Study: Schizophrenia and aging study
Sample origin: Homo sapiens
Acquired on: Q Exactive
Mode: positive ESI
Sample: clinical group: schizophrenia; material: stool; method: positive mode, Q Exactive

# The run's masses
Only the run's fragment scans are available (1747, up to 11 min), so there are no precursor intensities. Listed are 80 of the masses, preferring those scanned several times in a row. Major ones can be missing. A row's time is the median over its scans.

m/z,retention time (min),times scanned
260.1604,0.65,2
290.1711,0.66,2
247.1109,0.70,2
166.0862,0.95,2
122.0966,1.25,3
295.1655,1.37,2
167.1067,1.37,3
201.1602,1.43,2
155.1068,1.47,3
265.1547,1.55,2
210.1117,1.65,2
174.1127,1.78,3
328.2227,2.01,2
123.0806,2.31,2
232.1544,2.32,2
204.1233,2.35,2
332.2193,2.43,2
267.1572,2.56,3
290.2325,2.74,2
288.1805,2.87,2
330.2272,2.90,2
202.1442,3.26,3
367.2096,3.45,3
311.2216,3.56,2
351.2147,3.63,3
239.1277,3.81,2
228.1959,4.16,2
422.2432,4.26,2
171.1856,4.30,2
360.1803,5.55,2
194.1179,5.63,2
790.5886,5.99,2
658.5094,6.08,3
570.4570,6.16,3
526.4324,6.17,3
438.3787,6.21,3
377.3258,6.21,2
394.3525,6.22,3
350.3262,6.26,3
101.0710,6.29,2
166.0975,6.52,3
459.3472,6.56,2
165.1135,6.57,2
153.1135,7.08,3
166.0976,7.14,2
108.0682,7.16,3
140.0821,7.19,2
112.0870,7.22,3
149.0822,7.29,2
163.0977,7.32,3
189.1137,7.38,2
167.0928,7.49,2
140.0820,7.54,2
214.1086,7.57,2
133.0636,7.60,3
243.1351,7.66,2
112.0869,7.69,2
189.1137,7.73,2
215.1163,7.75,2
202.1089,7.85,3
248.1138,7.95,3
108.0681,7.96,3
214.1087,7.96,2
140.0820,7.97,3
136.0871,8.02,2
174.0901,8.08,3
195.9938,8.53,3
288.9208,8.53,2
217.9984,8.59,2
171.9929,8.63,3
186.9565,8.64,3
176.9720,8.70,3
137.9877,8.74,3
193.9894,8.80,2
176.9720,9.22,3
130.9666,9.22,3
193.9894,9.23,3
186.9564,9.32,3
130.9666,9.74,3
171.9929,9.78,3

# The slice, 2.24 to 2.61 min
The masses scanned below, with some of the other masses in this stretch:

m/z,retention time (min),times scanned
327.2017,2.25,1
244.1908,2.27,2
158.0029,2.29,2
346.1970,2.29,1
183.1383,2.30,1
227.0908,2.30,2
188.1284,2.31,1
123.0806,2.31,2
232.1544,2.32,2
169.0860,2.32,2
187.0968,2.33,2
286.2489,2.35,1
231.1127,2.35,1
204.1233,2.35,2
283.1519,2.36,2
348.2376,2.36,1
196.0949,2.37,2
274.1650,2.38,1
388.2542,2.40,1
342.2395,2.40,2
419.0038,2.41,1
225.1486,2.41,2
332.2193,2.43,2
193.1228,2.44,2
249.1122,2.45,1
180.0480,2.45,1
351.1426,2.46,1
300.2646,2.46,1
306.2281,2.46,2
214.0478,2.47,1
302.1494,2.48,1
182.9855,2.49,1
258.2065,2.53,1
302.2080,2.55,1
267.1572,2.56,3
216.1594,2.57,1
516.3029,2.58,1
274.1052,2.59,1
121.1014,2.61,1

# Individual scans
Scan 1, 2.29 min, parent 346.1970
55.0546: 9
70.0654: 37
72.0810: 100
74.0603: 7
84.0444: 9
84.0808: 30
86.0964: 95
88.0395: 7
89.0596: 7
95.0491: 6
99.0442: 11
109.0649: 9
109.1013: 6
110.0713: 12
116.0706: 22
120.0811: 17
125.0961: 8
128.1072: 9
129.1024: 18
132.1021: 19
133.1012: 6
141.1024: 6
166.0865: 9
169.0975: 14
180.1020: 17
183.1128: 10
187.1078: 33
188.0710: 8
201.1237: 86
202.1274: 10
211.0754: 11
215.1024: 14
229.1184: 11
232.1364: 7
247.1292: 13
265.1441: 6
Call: [M+H]+ of C15H27N3O6; a weak lead is Leu-Asp-Val, CC(C)CC(N)C(=O)NC(CC(=O)O)C(=O)NC(C(=O)O)C(C)C or something close to it.
Peak assignments: 55.0546 C4H7+; 70.0654 C4H8N+; 72.0810 C4H10N+; 74.0603 C3H8NO+; 84.0444 C4H6NO+; 84.0808 C5H10N+; 86.0964 C5H12N+; 88.0395 C3H6NO2+; 89.0596 C4H9O2+; 95.0491 C6H7O+; 99.0442 C5H7O2+; 109.0649 C7H9O+; 109.1013 C8H13+; 110.0713 C5H8N3+; 116.0706 C5H10NO2+; 120.0811 C8H10N+; 125.0961 C8H13O+; 128.1072 C7H14NO+; 129.1024 C6H13N2O+; 132.1021 C6H14NO2+; 133.1012 C10H13+; 141.1024 C7H13N2O+; 166.0865 C9H12NO2+ (C6H16N2O4 lost); 169.0975 C8H13N2O2+ (C7H15NO4 lost); 180.1020 C10H14NO2+ (C5H14N2O4 lost); 183.1128 C9H15N2O2+ (C6H13NO4 lost); 187.1078 C8H15N2O3+ (C7H13NO3 lost); 188.0710 C11H10NO2+; 201.1237 C9H17N2O3+ (C6H11NO3 lost); 215.1024 C9H15N2O4+ (C6H13NO2 lost); 229.1184 C10H17N2O4+ (C5H11NO2 lost); 247.1292 C10H19N2O5+ (C5H9NO lost)

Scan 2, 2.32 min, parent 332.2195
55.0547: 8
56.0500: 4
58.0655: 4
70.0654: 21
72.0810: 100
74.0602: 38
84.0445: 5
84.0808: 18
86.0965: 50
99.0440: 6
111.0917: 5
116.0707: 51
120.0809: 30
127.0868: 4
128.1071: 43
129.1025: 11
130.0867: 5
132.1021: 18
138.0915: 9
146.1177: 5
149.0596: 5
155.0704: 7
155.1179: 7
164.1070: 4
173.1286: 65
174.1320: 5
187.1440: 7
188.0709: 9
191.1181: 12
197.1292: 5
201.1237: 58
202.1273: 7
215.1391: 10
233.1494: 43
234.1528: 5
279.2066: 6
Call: Ion C15H30N3O5+, likely [M+H]+ of C15H29N3O5; structure open.
Peak assignments: 55.0547 C4H7+; 56.0500 C3H6N+; 58.0655 C3H8N+; 70.0654 C4H8N+; 72.0810 C4H10N+; 74.0602 C3H8NO+; 84.0445 C4H6NO+; 84.0808 C5H10N+; 86.0965 C5H12N+; 99.0440 C5H7O2+; 111.0917 C6H11N2+; 116.0707 C5H10NO2+; 120.0809 C8H10N+; 127.0868 C6H11N2O+; 128.1071 C7H14NO+; 129.1025 C6H13N2O+; 130.0867 C6H12NO2+; 132.1021 C6H14NO2+; 138.0915 C8H12NO+ (C7H18N2O4 lost); 146.1177 C7H16NO2+ (C8H14N2O3 lost); 149.0596 C9H9O2+; 155.0704 C8H11O3+ (C7H19N3O2 lost); 155.1179 C8H15N2O+ (C7H15NO4 lost); 164.1070 C10H14NO+; 173.1286 C8H17N2O2+ (C7H13NO3 lost); 187.1440 C9H19N2O2+ (C6H11NO3 lost); 197.1292 C10H17N2O2+ (C5H13NO3 lost); 201.1237 C9H17N2O3+ (C6H13NO2 lost); 215.1391 C10H19N2O3+ (C5H11NO2 lost); 233.1494 C10H21N2O4+ (C5H9NO lost)
Structure candidates for C15H29N3O5 [M+H]+, most likely first: Thr-Val-Leu, CC(C)CC(NC(=O)C(NC(=O)C(N)C(C)O)C(C)C)C(=O)O, p=0.20; Thr-Val-Ile, CCC(C)C(NC(=O)C(NC(=O)C(N)C(C)O)C(C)C)C(=O)O, p=0.14; something else, p=0.66

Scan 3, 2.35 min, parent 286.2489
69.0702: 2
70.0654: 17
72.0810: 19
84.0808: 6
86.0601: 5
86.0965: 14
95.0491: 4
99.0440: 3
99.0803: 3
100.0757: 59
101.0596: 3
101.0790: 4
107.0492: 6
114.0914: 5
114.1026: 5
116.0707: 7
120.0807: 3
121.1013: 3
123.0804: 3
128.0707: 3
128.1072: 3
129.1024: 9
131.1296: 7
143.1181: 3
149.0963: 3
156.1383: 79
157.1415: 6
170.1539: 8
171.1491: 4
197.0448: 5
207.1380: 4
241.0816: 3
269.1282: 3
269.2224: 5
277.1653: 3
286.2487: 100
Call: Ion C15H32N3O2+, likely [M+H]+ of C15H31N3O2; structure open.
Peak assignments: 70.0654 C4H8N+; 72.0810 C4H10N+; 84.0808 C5H10N+; 86.0601 C4H8NO+; 86.0965 C5H12N+; 95.0491 C6H7O+; 99.0440 C5H7O2+ (C10H25N3 lost); 100.0757 C5H10NO+ (C10H22N2O lost); 101.0596 C5H9O2+ (C10H23N3 lost); 107.0492 C7H7O+; 114.0914 C6H12NO+ (C9H20N2O lost); 114.1026 C5H12N3+ (C10H20O2 lost); 116.0707 C5H10NO2+ (C10H22N2 lost); 120.0807 C8H10N+; 129.1024 C6H13N2O+ (C9H19NO lost); 156.1383 C9H18NO+ (C6H14N2O lost); 170.1539 C10H20NO+ (C5H12N2O lost); 171.1491 C9H19N2O+ (C6H13NO lost); 269.2224 C15H29N2O2+ (NH3 lost); 286.2487 C15H32N3O2+ (precursor)

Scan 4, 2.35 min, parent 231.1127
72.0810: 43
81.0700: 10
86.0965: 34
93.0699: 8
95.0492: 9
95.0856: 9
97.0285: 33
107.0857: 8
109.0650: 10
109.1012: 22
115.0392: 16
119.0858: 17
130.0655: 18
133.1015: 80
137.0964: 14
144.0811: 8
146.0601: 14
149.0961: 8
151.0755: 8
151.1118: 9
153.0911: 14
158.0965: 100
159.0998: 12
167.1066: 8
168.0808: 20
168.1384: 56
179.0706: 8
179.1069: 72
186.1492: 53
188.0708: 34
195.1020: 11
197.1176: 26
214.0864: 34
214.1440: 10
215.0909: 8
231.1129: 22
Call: Tentatively Tetrahydroharman-3-carboxylic acid, CC1NC(C(=O)O)Cc2c1[nH]c1ccccc21 (C13H14N2O2, [M+H]+). Likely class: Harmala alkaloids.
Peak assignments: 72.0810 C4H10N+ (C9H5NO2 lost); 81.0700 C6H9+ (C7H6N2O2 lost); 93.0699 C7H9+ (C6H6N2O2 lost); 95.0492 C6H7O+ (C7H8N2O lost); 95.0856 C7H11+ (C6H4N2O2 lost); 97.0285 C5H5O2+ (C8H10N2 lost); 107.0857 C8H11+ (C5H4N2O2 lost); 109.0650 C7H9O+ (C6H6N2O lost); 119.0858 C9H11+ (C4H4N2O2 lost); 130.0655 C9H8N+ (C4H7NO2 lost); 133.1015 C10H13+ (C3H2N2O2 lost); 137.0964 C9H13O+ (C4H2N2O lost); 144.0811 C10H10N+ (C3H5NO2 lost); 146.0601 C9H8NO+ (C4H7NO lost); 149.0961 C10H13O+ (C3H2N2O lost); 151.0755 C9H11O2+ (C4H4N2 lost); 153.0911 C9H13O2+ (C4H2N2 lost); 158.0965 C11H12N+ (C2H3NO2 lost); 168.0808 C12H10N+ (CH5NO2 lost); 188.0708 C11H10NO2+ (C2H5N lost); 214.0864 C13H12NO2+ (NH3 lost); 231.1129 C13H15N2O2+ (precursor)
Structure candidates for C13H14N2O2 [M+H]+, most likely first: Tetrahydroharman-3-carboxylic acid, CC1NC(C(=O)O)Cc2c1[nH]c1ccccc21, p=0.60; CC1c2c([nH]c3ccccc23)CNC1C(=O)O, p=0.05; something else, p=0.35

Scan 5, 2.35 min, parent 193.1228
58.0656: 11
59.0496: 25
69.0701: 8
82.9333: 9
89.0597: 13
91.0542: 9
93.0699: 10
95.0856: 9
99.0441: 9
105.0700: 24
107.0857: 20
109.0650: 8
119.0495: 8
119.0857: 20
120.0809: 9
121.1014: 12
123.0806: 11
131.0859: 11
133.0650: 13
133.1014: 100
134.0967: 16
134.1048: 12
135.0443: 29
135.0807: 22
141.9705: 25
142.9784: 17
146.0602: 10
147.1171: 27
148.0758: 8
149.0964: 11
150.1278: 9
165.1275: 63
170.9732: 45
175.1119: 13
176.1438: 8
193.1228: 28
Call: Ion C12H17O2+, likely [M+H]+ of C12H16O2; structure open.
Peak assignments: 59.0496 C3H7O+ (C9H10O lost); 69.0701 C5H9+ (C7H8O2 lost); 91.0542 C7H7+ (C5H10O2 lost); 93.0699 C7H9+ (C5H8O2 lost); 95.0856 C7H11+ (C5H6O2 lost); 99.0441 C5H7O2+ (C7H10 lost); 105.0700 C8H9+ (C4H8O2 lost); 107.0857 C8H11+ (C4H6O2 lost); 109.0650 C7H9O+ (C5H8O lost); 119.0495 C8H7O+ (C4H10O lost); 119.0857 C9H11+ (C3H6O2 lost); 121.1014 C9H13+ (C3H4O2 lost); 123.0806 C8H11O+ (C4H6O lost); 131.0859 C10H11+ (C2H6O2 lost); 133.0650 C9H9O+ (C3H8O lost); 133.1014 C10H13+ (C2H4O2 lost); 135.0443 C8H7O2+ (C4H10 lost); 135.0807 C9H11O+ (C3H6O lost); 147.1171 C11H15+ (CH2O2 lost); 149.0964 C10H13O+ (C2H4O lost); 165.1275 C11H17O+ (CO lost); 175.1119 C12H15O+ (H2O lost); 193.1228 C12H17O2+ (precursor)

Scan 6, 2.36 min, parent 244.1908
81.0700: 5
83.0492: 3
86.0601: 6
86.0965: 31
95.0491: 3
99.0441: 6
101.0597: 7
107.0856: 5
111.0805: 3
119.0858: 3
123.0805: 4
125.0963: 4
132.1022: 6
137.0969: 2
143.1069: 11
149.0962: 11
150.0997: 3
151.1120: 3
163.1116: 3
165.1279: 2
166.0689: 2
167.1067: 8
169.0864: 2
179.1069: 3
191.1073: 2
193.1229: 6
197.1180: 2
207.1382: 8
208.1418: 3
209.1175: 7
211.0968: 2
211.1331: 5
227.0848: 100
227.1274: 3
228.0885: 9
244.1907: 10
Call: Ion C13H26NO3+, likely [M+H]+ of C13H25NO3; structure open. Much of the strong signal is not assigned to this ion.

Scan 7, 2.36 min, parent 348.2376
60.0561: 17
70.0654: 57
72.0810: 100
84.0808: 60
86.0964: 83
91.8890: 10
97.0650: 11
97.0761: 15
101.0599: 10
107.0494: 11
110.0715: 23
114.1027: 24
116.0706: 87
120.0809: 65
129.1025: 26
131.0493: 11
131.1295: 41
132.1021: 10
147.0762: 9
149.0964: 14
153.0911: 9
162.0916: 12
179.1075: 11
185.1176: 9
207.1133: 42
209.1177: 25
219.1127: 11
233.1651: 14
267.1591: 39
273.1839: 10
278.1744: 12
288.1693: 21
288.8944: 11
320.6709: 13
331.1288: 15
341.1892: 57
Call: Ion formula probably C17H34NO6+. This ion alone may not settle the call.
Peak assignments: 70.0654 C4H8N+; 72.0810 C4H10N+; 84.0808 C5H10N+; 86.0964 C5H12N+; 97.0650 C6H9O+; 101.0599 C5H9O2+; 107.0494 C7H7O+; 116.0706 C5H10NO2+; 120.0809 C8H10N+; 131.0493 C9H7O+; 132.1021 C6H14NO2+; 149.0964 C10H13O+; 153.0911 C9H13O2+; 162.0916 C10H12NO+; 179.1075 C11H15O2+; 185.1176 C10H17O3+ (C7H17NO3 lost); 267.1591 C15H23O4+; 278.1744 C16H24NO3+

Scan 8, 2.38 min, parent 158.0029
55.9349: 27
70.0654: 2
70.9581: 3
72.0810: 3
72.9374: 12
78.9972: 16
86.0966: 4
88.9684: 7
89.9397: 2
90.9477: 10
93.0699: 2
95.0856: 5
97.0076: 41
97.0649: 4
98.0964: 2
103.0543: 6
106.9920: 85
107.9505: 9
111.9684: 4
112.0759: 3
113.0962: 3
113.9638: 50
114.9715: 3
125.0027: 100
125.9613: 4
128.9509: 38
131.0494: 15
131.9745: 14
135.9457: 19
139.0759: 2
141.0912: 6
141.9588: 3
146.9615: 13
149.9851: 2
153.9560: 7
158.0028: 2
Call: Likely iron adduct ion: FeC5H10O2+. This scan alone may not settle the call.

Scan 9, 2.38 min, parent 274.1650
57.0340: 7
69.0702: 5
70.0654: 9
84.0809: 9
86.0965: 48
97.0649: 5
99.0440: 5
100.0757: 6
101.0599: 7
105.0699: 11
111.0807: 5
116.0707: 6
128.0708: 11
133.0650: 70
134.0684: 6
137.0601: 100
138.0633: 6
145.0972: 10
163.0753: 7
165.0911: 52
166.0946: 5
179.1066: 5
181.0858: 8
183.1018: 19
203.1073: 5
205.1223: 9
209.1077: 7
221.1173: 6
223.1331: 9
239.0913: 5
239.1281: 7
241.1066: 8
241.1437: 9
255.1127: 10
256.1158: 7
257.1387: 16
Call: Ion formula C13H24NO5+; adduct and structure open.
Peak assignments: 57.0340 C3H5O+; 69.0702 C5H9+; 97.0649 C6H9O+ (C7H15NO4 lost); 99.0440 C5H7O2+ (C8H17NO3 lost); 101.0599 C5H9O2+ (C8H15NO3 lost); 105.0699 C8H9+; 111.0807 C7H11O+ (C6H13NO4 lost); 133.0650 C9H9O+; 137.0601 C8H9O2+; 163.0753 C10H11O2+; 165.0911 C10H13O2+; 179.1066 C11H15O2+; 181.0858 C10H13O3+; 183.1018 C10H15O3+ (C3H9NO2 lost); 203.1073 C13H15O2+; 221.1173 C13H17O3+ (2 H2O + NH3 lost); 239.1281 C13H19O4+ (H2O + NH3 lost); 257.1387 C13H21O5+ (NH3 lost)

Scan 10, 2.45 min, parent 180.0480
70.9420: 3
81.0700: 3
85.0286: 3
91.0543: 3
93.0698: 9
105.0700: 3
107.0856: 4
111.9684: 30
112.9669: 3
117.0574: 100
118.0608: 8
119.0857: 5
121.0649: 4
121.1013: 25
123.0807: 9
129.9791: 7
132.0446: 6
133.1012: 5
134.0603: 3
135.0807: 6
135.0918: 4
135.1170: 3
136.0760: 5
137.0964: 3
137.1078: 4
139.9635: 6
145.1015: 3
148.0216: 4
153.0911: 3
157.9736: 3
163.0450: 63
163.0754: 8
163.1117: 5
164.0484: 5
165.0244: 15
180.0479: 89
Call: Ion formula probably C9H10NOS+. This ion alone may not settle the call.
Peak assignments: 93.0698 C7H9+ (C2HNOS lost); 117.0574 C8H7N+•; 121.0649 C8H9O+ (CHNS lost); 132.0446 C8H6NO+ (CH4S lost); 136.0760 C8H10NO+ (CS lost); 148.0216 C8H6NS+ (CH4O lost); 163.0450 C9H9NS+•; 165.0244 C8H7NOS+•; 180.0479 C9H10NOS+ (precursor)

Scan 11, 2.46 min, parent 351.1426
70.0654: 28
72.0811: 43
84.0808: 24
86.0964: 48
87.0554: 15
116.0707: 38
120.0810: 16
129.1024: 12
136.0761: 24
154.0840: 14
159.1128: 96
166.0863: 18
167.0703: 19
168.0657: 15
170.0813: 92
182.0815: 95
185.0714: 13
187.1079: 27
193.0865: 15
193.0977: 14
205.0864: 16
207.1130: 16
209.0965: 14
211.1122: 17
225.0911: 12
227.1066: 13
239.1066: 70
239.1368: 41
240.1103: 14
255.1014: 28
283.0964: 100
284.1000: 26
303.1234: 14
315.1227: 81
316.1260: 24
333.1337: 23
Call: Neutral losses: 2 H2O to 315.1227. Low-mass fragments fit 170.0813 C8H12NO3+, 168.0657 C8H10NO3+, 159.1128 C7H15N2O2+, 136.0761 C8H10NO+, 129.1024 C6H13N2O+, 120.0810 C8H10N+, 116.0707 C5H10NO2+, 87.0554 C3H7N2O+, 86.0964 C5H12N+, 84.0808 C5H10N+, 72.0811 C4H10N+, 70.0654 C4H8N+. Possible markers: 136.0761 (tyrosine immonium), 120.0810 (phenylalanine immonium), 86.0964 (leucine or isoleucine immonium).

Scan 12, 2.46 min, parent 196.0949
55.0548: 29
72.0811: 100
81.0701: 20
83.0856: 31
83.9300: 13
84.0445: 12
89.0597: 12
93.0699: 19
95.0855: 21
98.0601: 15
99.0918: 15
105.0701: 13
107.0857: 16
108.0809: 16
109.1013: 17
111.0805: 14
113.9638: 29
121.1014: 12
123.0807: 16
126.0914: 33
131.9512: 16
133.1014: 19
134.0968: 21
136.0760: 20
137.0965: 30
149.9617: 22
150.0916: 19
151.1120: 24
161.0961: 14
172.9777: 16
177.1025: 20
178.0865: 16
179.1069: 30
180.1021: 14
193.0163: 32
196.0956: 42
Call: Ion formula probably C8H15NNaO3+. This ion alone may not settle the call.
Peak assignments: 55.0548 C4H7+ (C4H8NNaO3 lost); 72.0811 C4H10N+ (C4H5NaO3 lost); 81.0701 C6H9+ (C2H6NNaO3 lost); 83.0856 C6H11+ (C2H4NNaO3 lost); 84.0445 C4H6NO+ (C4H9NaO2 lost); 89.0597 C4H9O2+ (C4H6NNaO lost); 93.0699 C7H9+; 95.0855 C7H11+ (CH4NNaO3 lost); 98.0601 C5H8NO+ (C3H7NaO2 lost); 105.0701 C8H9+; 107.0857 C8H11+; 108.0809 C7H10N+; 109.1013 C8H13+ (H2NNaO3 lost); 111.0805 C7H11O+ (CH4NNaO2 lost); 123.0807 C8H11O+; 126.0914 C7H12NO+ (CH3NaO2 lost); 136.0760 C8H10NO+; 196.0956 C8H15NNaO3+ (precursor)

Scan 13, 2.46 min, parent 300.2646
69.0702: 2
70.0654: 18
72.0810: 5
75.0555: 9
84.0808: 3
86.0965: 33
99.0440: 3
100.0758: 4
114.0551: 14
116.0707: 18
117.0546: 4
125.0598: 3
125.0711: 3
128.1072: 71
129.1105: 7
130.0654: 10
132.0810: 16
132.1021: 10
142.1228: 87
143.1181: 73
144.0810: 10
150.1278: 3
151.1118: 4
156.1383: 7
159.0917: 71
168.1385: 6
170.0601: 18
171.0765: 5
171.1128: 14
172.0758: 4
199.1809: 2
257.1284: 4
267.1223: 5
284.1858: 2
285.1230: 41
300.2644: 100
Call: Level 4: C16H33N3O2 | [M+H]+.
Peak assignments: 70.0654 C4H8N+; 72.0810 C4H10N+; 75.0555 C2H7N2O+; 84.0808 C5H10N+; 86.0965 C5H12N+; 100.0758 C5H10NO+; 114.0551 C5H8NO2+ (C11H26N2 lost); 116.0707 C5H10NO2+ (C11H24N2 lost); 128.1072 C7H14NO+ (C9H20N2O lost); 130.0654 C9H8N+; 132.0810 C9H10N+; 132.1021 C6H14NO2+ (C10H20N2 lost); 142.1228 C8H16NO+ (C8H18N2O lost); 143.1181 C7H15N2O+ (C9H19NO lost); 144.0810 C10H10N+; 151.1118 C10H15O+; 156.1383 C9H18NO+ (C7H16N2O lost); 168.1385 C10H18NO+ (C6H16N2O lost); 171.1128 C8H15N2O2+ (C8H19N lost); 300.2644 C16H34N3O2+ (precursor)

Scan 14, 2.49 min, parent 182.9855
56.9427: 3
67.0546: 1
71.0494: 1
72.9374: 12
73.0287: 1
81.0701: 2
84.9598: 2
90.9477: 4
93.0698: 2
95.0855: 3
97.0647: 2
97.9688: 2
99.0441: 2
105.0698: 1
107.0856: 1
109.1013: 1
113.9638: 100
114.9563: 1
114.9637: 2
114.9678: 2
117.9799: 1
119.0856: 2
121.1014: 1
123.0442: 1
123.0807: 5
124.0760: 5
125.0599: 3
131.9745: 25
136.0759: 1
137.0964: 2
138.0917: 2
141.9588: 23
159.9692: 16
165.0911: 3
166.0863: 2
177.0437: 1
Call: Likely inorganic or metal-containing ion.

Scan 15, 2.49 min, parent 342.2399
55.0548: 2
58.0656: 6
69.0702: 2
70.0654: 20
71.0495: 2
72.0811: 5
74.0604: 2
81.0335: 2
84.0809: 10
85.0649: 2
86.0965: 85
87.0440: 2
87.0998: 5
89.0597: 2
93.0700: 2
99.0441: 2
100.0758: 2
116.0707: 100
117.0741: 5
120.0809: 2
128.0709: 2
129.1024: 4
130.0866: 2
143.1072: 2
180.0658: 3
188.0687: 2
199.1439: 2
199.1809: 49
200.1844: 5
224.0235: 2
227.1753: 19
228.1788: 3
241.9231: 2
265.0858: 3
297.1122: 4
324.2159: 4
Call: [M+H]+ of C17H31N3O4; a weak lead is Ile-Ile-Pro, CCC(C)C(N)C(=O)NC(C(=O)N1CCCC1C(=O)O)C(C)CC or something close to it.
Peak assignments: 58.0656 C3H8N+; 70.0654 C4H8N+; 72.0811 C4H10N+; 84.0809 C5H10N+; 86.0965 C5H12N+; 116.0707 C5H10NO2+; 129.1024 C6H13N2O+; 199.1809 C11H23N2O+ (C6H9NO3 lost); 227.1753 C12H23N2O2+ (C5H9NO2 lost)
Structure candidates for C17H31N3O4 [M+H]+, most likely first: Ile-Ile-Pro, CCC(C)C(N)C(=O)NC(C(=O)N1CCCC1C(=O)O)C(C)CC, p=0.25; Ile-Leu-Pro, CCC(C)C(N)C(=O)NC(CC(C)C)C(=O)N1CCCC1C(=O)O, p=0.08; Leu-Ile-Pro, CCC(C)C(NC(=O)C(N)CC(C)C)C(=O)N1CCCC1C(=O)O, p=0.05; Leu-Leu-Pro, CC(C)CC(N)C(=O)NC(CC(C)C)C(=O)N1CCCC1C(=O)O, p=0.05; something else, p=0.57

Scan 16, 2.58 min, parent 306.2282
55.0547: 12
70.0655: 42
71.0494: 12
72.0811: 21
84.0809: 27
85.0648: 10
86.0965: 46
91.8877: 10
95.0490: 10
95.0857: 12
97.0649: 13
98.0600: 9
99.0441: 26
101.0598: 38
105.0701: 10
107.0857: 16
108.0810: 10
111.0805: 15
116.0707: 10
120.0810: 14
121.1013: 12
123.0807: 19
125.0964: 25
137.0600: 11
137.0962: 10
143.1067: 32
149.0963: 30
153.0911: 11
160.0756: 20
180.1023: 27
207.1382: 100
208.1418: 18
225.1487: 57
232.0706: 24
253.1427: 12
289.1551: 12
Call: Ion formula probably C15H32NO5+. This scan alone may not settle the call.
Peak assignments: 55.0547 C4H7+; 71.0494 C4H7O+; 85.0648 C5H9O+; 95.0490 C6H7O+; 95.0857 C7H11+; 97.0649 C6H9O+; 99.0441 C5H7O2+; 101.0598 C5H9O2+; 105.0701 C8H9+; 107.0857 C8H11+; 111.0805 C7H11O+; 121.1013 C9H13+; 123.0807 C8H11O+; 125.0964 C8H13O+; 137.0600 C8H9O2+; 137.0962 C9H13O+; 143.1067 C8H15O2+ (C7H17NO3 lost); 149.0963 C10H13O+; 153.0911 C9H13O2+; 207.1382 C13H19O2+; 225.1487 C13H21O3+

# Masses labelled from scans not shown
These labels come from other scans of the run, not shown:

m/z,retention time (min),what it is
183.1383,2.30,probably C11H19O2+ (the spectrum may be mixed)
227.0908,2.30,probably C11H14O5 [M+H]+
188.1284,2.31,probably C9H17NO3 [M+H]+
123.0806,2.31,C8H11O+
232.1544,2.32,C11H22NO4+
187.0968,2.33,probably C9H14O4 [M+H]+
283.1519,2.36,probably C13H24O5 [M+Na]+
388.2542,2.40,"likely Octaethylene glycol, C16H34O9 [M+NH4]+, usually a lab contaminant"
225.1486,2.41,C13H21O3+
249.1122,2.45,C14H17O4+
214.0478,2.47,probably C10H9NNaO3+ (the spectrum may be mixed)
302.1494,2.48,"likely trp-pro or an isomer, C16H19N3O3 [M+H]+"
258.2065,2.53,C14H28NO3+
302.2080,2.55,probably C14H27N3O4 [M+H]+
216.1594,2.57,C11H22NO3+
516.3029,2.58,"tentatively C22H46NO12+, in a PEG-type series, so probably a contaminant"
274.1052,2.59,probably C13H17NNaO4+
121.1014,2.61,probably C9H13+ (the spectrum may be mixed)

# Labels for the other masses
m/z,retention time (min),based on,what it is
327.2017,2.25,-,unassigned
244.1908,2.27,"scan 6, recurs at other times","probably C13H25NO3 [M+H]+ (the spectrum may be mixed) (perhaps background, or a peak's tail)"
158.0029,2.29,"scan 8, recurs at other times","probably an iron adduct ion (perhaps background, or a peak's tail)"
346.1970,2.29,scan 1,"tentatively Leu-Asp-Val or an isomer, C15H27N3O6 [M+H]+"
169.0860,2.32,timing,probably [M+H-H2O]+ of the molecule that gives 187.0968 (C9H14O4)
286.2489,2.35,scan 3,probably C15H31N3O2 [M+H]+
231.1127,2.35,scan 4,"tentatively Tetrahydroharman-3-carboxylic acid, C13H14N2O2 [M+H]+"
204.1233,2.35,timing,probably [M+NH4]+ of the molecule that gives 187.0968 (C9H14O4)
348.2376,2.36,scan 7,tentatively C17H34NO6+
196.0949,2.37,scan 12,tentatively C8H15NNaO3+
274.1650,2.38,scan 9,C13H24NO5+
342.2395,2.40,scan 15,"tentatively Ile-Ile-Pro or an isomer, C17H31N3O4 [M+H]+"
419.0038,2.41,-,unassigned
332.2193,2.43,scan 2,probably C15H29N3O5 [M+H]+
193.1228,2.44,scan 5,probably C12H16O2 [M+H]+
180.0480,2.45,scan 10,tentatively C9H10NOS+
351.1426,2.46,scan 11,unassigned
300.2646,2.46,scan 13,probably C16H33N3O2 [M+H]+
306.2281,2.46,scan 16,tentatively C15H32NO5+
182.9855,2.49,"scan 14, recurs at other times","probably an inorganic or metal-containing ion (perhaps background, or a peak's tail)"
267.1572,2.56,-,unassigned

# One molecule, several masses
- At 2.33 min, 3 masses probably come from one molecule, C9H14O4: 187.0968 [M+H]+, 204.1233 [M+NH4]+ and 169.0860 [M+H-H2O]+.